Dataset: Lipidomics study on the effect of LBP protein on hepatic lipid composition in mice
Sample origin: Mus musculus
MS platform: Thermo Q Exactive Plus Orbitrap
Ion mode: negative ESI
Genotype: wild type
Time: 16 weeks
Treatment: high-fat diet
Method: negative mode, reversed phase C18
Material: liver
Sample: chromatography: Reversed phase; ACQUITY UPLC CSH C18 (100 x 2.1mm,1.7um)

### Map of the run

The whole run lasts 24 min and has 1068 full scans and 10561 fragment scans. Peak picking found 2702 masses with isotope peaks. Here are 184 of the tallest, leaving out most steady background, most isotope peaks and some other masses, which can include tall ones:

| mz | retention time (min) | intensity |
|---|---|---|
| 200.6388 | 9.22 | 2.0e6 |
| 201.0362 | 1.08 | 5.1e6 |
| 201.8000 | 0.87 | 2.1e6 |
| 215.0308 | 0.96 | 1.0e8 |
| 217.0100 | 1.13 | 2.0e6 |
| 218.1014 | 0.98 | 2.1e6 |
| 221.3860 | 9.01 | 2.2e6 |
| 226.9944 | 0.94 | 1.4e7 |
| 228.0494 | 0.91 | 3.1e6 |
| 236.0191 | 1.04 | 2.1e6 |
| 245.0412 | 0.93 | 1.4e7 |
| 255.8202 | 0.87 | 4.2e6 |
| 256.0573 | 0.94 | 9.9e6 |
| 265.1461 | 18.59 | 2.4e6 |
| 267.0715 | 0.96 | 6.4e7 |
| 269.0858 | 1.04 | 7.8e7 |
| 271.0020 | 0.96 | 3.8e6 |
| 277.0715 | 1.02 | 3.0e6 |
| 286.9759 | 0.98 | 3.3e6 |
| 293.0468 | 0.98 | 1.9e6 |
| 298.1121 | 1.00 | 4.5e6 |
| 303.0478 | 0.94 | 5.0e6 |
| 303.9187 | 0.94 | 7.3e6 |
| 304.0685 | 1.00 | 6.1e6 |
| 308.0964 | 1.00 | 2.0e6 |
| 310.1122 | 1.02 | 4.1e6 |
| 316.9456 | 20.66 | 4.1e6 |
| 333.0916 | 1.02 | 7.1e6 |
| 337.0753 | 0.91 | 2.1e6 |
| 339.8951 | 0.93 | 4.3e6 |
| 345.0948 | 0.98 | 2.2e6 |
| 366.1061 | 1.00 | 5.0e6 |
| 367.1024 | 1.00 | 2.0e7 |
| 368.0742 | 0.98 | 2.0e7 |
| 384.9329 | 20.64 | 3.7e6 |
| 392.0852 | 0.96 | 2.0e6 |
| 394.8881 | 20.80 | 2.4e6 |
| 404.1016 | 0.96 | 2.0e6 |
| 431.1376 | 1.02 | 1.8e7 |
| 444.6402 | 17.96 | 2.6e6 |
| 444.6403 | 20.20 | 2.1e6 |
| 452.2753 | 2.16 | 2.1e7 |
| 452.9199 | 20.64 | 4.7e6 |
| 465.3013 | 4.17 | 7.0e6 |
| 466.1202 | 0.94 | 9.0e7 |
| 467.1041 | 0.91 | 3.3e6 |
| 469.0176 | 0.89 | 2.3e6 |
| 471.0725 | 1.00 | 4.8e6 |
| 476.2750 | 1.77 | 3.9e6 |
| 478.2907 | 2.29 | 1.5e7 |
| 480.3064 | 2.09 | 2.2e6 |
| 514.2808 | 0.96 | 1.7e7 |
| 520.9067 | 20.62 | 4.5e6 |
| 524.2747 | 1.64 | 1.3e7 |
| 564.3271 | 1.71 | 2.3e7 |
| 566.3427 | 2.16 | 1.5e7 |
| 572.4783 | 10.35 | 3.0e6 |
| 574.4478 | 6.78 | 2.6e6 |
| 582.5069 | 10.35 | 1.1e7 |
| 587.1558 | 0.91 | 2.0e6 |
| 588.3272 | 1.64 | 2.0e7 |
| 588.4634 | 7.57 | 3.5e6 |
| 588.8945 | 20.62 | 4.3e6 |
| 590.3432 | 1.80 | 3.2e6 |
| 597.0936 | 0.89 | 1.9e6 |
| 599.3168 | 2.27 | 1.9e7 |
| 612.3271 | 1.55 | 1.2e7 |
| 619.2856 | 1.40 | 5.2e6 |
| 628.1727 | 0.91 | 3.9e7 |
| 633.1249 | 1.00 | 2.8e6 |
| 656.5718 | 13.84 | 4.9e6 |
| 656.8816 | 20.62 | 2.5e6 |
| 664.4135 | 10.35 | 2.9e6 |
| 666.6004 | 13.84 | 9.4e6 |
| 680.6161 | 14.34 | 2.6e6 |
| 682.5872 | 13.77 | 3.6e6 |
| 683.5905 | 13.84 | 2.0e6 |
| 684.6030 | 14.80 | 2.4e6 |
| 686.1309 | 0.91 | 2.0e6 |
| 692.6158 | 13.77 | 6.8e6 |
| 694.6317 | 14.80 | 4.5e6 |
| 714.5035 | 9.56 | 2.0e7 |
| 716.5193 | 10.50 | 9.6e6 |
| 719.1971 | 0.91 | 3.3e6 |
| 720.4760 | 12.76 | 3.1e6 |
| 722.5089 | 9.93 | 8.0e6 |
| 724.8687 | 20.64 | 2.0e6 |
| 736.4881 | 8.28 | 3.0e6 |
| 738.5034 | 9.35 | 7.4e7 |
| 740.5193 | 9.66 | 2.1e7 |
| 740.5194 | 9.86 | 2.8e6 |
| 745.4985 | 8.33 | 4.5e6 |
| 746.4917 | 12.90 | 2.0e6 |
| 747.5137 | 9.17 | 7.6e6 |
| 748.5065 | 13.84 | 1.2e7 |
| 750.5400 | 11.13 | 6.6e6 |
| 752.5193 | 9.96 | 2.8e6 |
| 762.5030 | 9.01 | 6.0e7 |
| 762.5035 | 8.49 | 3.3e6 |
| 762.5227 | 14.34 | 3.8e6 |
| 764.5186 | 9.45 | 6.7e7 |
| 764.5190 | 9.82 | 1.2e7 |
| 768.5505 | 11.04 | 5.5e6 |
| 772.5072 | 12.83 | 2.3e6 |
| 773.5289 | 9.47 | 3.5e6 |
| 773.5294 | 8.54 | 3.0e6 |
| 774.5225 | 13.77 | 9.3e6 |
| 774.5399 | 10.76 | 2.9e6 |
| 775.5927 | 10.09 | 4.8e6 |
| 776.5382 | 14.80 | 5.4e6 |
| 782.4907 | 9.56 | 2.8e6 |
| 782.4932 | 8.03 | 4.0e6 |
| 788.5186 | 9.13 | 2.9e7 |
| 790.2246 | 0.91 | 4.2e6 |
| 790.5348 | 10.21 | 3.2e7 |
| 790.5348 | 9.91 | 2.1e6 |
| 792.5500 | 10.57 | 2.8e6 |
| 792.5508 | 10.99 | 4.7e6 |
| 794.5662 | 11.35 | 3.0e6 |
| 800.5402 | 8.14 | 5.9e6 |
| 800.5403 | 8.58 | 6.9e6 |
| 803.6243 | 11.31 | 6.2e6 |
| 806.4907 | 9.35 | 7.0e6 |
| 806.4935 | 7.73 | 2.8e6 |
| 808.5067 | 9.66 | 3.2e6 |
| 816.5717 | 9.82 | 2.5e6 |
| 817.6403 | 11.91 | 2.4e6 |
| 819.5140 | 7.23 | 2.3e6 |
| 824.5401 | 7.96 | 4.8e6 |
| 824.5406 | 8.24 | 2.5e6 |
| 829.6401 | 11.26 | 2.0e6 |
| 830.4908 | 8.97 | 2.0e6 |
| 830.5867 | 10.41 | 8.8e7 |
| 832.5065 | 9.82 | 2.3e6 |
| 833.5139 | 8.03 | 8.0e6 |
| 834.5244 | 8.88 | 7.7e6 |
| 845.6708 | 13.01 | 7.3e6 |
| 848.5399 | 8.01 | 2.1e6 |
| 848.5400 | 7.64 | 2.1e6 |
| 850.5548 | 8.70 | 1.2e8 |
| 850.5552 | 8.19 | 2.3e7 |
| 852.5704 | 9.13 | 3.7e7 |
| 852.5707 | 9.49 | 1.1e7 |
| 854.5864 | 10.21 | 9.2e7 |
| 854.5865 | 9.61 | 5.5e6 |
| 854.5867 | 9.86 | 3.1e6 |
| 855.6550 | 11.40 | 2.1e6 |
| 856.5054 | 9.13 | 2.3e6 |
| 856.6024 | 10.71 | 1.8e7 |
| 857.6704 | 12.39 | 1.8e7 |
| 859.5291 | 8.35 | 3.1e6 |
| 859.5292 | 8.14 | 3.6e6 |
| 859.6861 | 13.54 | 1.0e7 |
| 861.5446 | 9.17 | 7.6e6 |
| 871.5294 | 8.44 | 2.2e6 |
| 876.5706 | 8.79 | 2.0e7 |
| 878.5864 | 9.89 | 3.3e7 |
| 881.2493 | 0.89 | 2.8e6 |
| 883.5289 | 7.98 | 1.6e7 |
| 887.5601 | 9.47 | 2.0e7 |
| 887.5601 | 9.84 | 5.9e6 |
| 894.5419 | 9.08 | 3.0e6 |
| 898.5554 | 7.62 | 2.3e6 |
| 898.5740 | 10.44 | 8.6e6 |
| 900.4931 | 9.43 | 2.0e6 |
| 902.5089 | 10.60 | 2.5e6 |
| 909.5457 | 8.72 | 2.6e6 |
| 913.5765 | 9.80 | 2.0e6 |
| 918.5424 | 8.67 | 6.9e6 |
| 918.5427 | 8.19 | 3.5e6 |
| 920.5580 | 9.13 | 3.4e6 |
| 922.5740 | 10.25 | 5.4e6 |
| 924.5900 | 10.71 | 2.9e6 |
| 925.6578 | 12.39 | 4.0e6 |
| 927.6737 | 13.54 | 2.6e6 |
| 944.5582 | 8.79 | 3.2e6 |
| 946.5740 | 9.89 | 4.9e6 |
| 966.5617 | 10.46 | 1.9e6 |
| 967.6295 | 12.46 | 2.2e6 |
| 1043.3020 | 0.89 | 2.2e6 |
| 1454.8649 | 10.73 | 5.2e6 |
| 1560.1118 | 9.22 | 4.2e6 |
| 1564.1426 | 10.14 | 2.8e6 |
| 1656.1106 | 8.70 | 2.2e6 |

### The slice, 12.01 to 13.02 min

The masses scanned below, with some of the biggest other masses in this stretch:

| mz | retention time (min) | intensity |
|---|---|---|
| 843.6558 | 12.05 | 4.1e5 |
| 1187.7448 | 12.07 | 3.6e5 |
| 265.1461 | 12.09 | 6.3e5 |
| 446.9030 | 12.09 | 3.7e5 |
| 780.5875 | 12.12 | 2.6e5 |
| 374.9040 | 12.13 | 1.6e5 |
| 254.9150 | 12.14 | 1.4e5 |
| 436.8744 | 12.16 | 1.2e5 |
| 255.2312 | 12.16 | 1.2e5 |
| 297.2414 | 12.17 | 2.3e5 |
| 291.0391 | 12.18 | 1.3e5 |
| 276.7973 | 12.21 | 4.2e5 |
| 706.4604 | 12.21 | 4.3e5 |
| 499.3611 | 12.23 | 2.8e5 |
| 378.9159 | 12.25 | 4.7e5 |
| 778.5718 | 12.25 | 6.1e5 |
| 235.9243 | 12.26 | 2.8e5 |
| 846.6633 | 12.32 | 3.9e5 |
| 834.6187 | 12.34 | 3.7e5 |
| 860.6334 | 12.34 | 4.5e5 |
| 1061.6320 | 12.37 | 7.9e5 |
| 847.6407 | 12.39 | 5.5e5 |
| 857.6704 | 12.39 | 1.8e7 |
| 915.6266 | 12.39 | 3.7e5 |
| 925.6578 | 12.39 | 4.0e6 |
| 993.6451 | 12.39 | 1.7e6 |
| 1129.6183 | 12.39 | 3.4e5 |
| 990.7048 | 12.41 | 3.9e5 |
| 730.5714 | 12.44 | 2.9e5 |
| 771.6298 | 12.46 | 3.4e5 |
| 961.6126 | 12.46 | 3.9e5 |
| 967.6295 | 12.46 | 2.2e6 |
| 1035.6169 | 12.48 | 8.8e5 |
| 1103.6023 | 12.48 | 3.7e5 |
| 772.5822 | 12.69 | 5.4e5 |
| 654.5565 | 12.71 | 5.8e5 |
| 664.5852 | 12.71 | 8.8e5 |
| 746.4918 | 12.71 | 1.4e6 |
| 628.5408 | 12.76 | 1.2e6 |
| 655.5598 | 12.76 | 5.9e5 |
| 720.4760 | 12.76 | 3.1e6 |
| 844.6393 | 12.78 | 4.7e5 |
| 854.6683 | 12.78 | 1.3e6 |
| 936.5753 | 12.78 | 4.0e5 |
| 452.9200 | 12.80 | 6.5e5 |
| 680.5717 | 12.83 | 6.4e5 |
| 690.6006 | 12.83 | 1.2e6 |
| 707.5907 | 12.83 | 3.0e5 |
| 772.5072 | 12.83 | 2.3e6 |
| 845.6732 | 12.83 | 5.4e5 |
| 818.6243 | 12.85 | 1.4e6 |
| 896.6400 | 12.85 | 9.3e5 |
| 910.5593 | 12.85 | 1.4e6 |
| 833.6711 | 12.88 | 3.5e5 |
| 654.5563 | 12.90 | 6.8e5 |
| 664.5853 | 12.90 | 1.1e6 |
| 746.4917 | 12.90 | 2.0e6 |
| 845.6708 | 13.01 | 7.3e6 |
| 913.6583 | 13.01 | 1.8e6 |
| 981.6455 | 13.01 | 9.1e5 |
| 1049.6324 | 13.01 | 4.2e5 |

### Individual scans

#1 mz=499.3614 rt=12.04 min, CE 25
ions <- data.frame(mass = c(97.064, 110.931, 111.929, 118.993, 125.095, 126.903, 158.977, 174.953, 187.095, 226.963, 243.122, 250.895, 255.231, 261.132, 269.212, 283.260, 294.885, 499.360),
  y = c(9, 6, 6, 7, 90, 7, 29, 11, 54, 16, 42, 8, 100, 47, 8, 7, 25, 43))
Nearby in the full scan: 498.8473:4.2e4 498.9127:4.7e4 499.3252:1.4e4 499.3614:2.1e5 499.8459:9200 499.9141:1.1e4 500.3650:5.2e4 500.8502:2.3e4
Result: Formula candidates: C22H52N4O6P-, score 0.23. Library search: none.

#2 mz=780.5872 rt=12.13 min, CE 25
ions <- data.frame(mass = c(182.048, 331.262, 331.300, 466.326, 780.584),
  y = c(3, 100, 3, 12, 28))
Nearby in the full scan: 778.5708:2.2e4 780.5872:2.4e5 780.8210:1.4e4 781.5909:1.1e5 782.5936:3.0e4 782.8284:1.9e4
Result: Tentatively the lipid PE O-40:4 (C45H84NO7P, [M-H]-). Confidence 0.68.
Peaks:
  331.262: C22H35O2-
  466.326: C23H49NO6P-
  780.584: C45H83NO7P- precursor

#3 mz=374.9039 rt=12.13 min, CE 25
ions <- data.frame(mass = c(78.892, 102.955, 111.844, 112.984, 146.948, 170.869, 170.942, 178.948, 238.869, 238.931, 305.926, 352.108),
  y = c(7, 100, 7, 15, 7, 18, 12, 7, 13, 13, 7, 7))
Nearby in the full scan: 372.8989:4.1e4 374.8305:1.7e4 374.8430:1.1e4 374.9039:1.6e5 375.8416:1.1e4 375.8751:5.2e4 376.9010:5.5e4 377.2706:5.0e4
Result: Reads as salt cluster ion (C5H5O10ClNa5-). Confidence 0.97.

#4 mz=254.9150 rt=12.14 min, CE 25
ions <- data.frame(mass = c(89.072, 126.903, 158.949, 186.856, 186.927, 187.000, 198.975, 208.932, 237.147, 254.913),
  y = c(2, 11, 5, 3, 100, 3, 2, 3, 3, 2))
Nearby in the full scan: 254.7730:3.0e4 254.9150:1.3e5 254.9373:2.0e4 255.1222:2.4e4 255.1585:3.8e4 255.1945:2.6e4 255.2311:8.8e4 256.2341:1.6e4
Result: Likely inorganic or metal-containing ion. Confidence 0.80. The spectrum may be mixed.

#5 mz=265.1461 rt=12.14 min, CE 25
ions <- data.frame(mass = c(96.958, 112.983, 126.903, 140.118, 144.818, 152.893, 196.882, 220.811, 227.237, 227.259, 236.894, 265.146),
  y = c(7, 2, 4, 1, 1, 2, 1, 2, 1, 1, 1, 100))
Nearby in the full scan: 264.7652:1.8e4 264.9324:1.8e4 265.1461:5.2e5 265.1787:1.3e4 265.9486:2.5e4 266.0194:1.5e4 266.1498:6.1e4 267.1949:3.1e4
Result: Likely inorganic or metal-containing ion. Confidence 0.80.

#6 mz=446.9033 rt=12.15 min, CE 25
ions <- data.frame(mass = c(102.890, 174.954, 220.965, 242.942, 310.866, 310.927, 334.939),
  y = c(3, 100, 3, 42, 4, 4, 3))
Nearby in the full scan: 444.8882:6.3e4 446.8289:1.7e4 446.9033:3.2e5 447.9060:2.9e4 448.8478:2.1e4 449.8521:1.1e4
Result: Likely inorganic or metal-containing ion. Confidence 0.80.

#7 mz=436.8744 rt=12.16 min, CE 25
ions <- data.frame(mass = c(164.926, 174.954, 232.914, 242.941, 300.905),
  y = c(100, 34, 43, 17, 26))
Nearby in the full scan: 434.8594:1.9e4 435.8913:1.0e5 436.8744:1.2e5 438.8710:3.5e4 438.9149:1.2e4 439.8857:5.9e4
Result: Likely inorganic or metal-containing ion. Confidence 0.80.

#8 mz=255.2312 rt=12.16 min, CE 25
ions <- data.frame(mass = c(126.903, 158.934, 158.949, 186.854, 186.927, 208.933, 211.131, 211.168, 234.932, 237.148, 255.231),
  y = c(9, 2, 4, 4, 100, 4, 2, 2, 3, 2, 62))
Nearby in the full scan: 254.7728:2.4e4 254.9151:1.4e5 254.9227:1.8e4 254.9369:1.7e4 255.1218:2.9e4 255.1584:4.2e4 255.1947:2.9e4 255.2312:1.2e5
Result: Likely inorganic or metal-containing ion. Confidence 0.80. The spectrum may be mixed.

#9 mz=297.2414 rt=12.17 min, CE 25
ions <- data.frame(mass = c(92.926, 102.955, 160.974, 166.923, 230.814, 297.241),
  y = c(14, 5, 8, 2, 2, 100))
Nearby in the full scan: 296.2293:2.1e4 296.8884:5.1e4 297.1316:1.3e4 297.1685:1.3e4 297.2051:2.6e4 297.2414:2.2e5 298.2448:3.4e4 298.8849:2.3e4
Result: Ion formula probably C18H33O3-.

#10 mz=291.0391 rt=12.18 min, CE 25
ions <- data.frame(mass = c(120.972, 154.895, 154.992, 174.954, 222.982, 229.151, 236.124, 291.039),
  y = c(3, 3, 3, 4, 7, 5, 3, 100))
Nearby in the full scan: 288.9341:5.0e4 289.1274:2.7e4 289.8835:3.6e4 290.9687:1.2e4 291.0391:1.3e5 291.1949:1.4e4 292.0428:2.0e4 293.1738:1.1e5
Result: Likely inorganic or metal-containing ion. Confidence 0.80.

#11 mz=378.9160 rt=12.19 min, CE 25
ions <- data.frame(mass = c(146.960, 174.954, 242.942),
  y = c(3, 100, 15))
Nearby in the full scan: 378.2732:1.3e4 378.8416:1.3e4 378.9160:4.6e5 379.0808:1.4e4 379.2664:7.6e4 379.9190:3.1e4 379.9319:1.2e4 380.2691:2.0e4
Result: Likely inorganic or metal-containing ion. Confidence 0.80.

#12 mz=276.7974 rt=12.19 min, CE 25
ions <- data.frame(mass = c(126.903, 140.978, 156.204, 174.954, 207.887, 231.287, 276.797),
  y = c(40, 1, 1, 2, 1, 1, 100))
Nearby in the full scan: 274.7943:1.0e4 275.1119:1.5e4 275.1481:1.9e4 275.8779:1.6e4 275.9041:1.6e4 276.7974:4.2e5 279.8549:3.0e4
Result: Likely inorganic or metal-containing ion. A better scan would help confirm this. Confidence 0.78.

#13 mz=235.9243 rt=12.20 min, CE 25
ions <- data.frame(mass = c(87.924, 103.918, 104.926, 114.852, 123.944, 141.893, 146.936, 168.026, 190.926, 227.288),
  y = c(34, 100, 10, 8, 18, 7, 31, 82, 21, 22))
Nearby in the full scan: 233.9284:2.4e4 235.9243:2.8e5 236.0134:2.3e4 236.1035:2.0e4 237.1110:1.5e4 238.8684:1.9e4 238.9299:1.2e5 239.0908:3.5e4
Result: Likely inorganic or metal-containing ion. Confidence 0.80.

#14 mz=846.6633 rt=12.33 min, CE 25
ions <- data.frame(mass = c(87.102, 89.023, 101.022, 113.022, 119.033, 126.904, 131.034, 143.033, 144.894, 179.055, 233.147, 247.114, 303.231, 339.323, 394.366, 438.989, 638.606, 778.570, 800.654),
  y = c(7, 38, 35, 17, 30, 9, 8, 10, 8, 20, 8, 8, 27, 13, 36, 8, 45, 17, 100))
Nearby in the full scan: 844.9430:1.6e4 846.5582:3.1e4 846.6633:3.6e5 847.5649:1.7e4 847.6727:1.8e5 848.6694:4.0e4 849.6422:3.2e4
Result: C47H92NO11-; most likely C46H91NO9 as [M+HCOO]-. No structure assigned. Confidence 0.91. Class: Fatty Acyls.
Peaks:
  89.023: C3H5O3-
  119.033: C4H7O4-
  131.034: C5H7O4-
  179.055: C6H11O6-
  303.231: C20H31O2-
  339.323: C22H43O2-
  394.366: C25H48NO2-
  800.654: C46H90NO9- loss of CH2O2

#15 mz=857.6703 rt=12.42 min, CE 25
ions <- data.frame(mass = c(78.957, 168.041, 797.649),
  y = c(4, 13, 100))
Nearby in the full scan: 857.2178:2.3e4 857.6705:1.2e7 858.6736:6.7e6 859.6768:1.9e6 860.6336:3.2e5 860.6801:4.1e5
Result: [M+HCOO]- of SM 42:2;O2, C47H93N2O6P. Confidence 1.00.
Peaks:
  168.041: C4H11NO4P-
  797.649: C46H90N2O6P- loss of C2H4O2

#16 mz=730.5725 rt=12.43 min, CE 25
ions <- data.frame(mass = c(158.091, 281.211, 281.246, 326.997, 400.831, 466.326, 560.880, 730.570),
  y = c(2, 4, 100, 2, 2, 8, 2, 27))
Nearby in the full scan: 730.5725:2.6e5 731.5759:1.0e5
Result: C41H81NO7P-; most likely C41H82NO7P as [M-H]-. No structure assigned. Confidence 0.98. Class: Glycerophospholipids.
Peaks:
  281.246: C18H33O2-
  466.326: C23H49NO6P-
  730.570: C41H81NO7P- precursor

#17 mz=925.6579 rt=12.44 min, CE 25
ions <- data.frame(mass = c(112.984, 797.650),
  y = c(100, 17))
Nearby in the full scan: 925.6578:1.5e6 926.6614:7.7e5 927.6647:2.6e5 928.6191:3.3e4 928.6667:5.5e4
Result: Appears at about the same time as scan 15, and together they fit one molecule, C47H93N2O6P, as [M+HCOO]- there and [M+HCOO+HCOONa]- here. That would make the ion C49H95N2NaO10P-.
Peaks:
  112.984: C2H2NaO4-
  797.650: C46H90N2O6P-

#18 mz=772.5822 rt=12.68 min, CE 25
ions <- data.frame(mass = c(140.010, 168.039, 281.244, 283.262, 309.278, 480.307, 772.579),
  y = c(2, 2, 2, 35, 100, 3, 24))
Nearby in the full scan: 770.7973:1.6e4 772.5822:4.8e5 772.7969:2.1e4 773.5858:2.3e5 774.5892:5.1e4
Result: PE 18:0_20:1, C43H84NO8P, [M-H]-; phosphatidylethanolamine by its class-specific fragments.
Peaks:
  283.262: C18H35O2-
  309.278: C20H37O2-
  772.579: C43H83NO8P- precursor

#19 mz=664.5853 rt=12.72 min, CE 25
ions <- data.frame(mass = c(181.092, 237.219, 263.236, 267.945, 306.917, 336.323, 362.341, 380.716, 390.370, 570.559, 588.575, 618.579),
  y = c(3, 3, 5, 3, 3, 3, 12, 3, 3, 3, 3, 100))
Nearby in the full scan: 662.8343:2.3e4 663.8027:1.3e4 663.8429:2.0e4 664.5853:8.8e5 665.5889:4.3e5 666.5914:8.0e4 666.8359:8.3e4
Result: Ion formula C41H78NO5-; adduct and structure open. Confidence 1.00. Class: Sphingolipids.
Peaks:
  263.236: C18H31O-
  362.341: C24H44NO-
  618.579: C40H76NO3- loss of CH2O2

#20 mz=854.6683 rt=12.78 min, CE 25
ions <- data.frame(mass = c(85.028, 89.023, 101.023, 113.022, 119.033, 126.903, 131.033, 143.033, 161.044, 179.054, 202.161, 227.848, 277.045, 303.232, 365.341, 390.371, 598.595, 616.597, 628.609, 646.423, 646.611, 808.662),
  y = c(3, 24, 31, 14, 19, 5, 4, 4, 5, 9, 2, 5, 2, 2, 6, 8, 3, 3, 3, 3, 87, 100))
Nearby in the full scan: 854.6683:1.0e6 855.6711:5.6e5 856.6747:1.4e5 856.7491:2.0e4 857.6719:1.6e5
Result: Ion formula C49H92NO10-; adduct and structure open. Confidence 1.00.
Peaks:
  119.033: C4H7O4-
  143.033: C6H7O4-
  161.044: C6H9O5-
  179.054: C6H11O6-
  365.341: C24H45O2-
  390.371: C26H48NO-
  646.611: C42H80NO3-
  808.662: C48H90NO8- loss of CH2O2

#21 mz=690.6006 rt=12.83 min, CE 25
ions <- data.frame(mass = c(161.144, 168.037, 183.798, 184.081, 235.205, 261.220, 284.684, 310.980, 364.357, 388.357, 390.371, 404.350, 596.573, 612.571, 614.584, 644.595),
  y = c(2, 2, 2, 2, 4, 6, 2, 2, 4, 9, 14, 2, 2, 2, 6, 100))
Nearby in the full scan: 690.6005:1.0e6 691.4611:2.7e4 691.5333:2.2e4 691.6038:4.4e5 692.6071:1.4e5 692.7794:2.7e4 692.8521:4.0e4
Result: Ion formula C43H80NO5-; adduct and structure open. Confidence 1.00.
Peaks:
  261.220: C18H29O-
  390.371: C26H48NO-
  614.584: C41H76NO2- loss of C2H4O3
  644.595: C42H78NO3- loss of CH2O2

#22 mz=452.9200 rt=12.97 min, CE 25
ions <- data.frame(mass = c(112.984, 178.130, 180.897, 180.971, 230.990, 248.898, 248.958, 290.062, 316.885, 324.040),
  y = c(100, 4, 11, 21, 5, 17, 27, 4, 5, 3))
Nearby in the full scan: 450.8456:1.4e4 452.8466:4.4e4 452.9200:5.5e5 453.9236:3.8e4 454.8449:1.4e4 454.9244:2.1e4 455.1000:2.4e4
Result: Likely inorganic or metal-containing ion. Confidence 0.80.

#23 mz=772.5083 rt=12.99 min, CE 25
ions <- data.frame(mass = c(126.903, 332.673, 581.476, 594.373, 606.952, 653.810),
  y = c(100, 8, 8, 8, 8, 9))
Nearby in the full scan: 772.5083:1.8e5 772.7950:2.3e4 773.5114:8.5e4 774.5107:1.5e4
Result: Ion formula probably C41H75NO10P-. Some main peaks are unassigned, so the spectrum may be mixed.

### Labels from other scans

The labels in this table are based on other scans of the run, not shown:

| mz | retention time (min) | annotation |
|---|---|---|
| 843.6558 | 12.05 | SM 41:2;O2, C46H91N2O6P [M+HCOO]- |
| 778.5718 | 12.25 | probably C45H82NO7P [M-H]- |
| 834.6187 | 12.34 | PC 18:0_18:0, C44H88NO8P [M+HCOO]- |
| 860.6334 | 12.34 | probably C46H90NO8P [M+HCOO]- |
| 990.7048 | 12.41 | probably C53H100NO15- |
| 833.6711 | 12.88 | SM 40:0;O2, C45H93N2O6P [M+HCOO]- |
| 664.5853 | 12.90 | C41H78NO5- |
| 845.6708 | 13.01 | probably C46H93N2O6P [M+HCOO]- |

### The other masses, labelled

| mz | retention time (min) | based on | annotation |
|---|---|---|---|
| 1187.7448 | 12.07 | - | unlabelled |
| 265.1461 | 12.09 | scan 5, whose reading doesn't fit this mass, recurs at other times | unlabelled (perhaps background, or a peak's tail) |
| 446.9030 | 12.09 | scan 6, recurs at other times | probably an inorganic or metal-containing ion (perhaps background, or a peak's tail) |
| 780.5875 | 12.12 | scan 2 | tentatively PE O-40:4, C45H84NO7P [M-H]- |
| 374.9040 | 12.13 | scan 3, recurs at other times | probably a salt cluster ion (perhaps background, or a peak's tail) |
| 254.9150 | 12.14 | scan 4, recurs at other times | probably an inorganic or metal-containing ion (perhaps background, or a peak's tail) |
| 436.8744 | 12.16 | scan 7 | probably an inorganic or metal-containing ion |
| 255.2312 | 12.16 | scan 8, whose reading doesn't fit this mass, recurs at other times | unlabelled (perhaps background, or a peak's tail) |
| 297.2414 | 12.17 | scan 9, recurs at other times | tentatively C18H33O3- (perhaps background, or a peak's tail) |
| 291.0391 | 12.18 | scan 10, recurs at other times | probably an inorganic or metal-containing ion (perhaps background, or a peak's tail) |
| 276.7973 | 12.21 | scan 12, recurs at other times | probably an inorganic or metal-containing ion (perhaps background, or a peak's tail) |
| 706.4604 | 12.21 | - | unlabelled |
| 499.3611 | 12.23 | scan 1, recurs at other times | unlabelled (perhaps background, or a peak's tail) |
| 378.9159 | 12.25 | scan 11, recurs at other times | probably an inorganic or metal-containing ion (perhaps background, or a peak's tail) |
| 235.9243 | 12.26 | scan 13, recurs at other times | probably an inorganic or metal-containing ion (perhaps background, or a peak's tail) |
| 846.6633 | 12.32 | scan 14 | probably C46H91NO9 [M+HCOO]- |
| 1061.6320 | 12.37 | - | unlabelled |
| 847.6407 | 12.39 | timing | probably [M+Cl]- of the molecule that gives 857.6704 (SM 42:2;O2) |
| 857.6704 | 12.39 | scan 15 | SM 42:2;O2, C47H93N2O6P [M+HCOO]- |
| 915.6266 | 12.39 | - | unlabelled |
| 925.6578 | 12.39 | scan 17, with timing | probably [M+HCOO+HCOONa]- of the molecule that gives 857.6704 (SM 42:2;O2) |
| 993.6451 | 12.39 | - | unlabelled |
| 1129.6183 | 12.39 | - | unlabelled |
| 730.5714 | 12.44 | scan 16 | probably C41H82NO7P [M-H]- |
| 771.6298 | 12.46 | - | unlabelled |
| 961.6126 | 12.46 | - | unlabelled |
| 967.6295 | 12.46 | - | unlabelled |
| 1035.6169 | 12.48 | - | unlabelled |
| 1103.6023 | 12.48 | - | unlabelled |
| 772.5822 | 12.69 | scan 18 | PE 18:0_20:1, C43H84NO8P [M-H]- |
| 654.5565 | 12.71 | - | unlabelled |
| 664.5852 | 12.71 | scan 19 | C41H78NO5- |
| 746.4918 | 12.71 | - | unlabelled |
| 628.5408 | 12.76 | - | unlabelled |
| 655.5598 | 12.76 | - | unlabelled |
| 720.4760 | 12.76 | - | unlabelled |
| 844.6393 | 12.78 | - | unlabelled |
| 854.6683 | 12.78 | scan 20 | C49H92NO10- |
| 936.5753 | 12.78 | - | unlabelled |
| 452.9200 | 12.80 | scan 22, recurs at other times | probably an inorganic or metal-containing ion (perhaps background, or a peak's tail) |
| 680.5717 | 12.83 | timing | probably [M+Cl]- of the molecule that gives 690.6006 (C42H79NO3) |
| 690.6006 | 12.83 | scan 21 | C43H80NO5-, which with 680.5717 and 707.5907 fits [M+HCOO]- of C42H79NO3 |
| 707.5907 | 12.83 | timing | probably [M+NO3]- of the molecule that gives 690.6006 (C42H79NO3) |
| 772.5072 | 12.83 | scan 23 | tentatively C41H75NO10P- (the spectrum may be mixed) |
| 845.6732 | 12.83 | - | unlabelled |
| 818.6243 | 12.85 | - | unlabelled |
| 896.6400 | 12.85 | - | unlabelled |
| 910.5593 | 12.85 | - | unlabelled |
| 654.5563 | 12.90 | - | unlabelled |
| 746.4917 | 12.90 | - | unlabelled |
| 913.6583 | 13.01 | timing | probably [M+HCOO+HCOONa]- of the molecule that gives 845.6708 (C46H93N2O6P) |
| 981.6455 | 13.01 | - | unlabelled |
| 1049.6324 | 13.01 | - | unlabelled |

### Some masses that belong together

- At 12.39 min, 3 masses probably come from one molecule, SM 42:2;O2 (C47H93N2O6P): 857.6704 [M+HCOO]-, 847.6407 [M+Cl]- and 925.6578 [M+HCOO+HCOONa]-.
- At 12.83 min, 3 masses probably come from one molecule, C42H79NO3: 690.6006 [M+HCOO]-, 680.5717 [M+Cl]- and 707.5907 [M+NO3]-.
- At 13.01 min, 2 masses probably come from one molecule, C46H93N2O6P: 845.6708 [M+HCOO]- and 913.6583 [M+HCOO+HCOONa]-.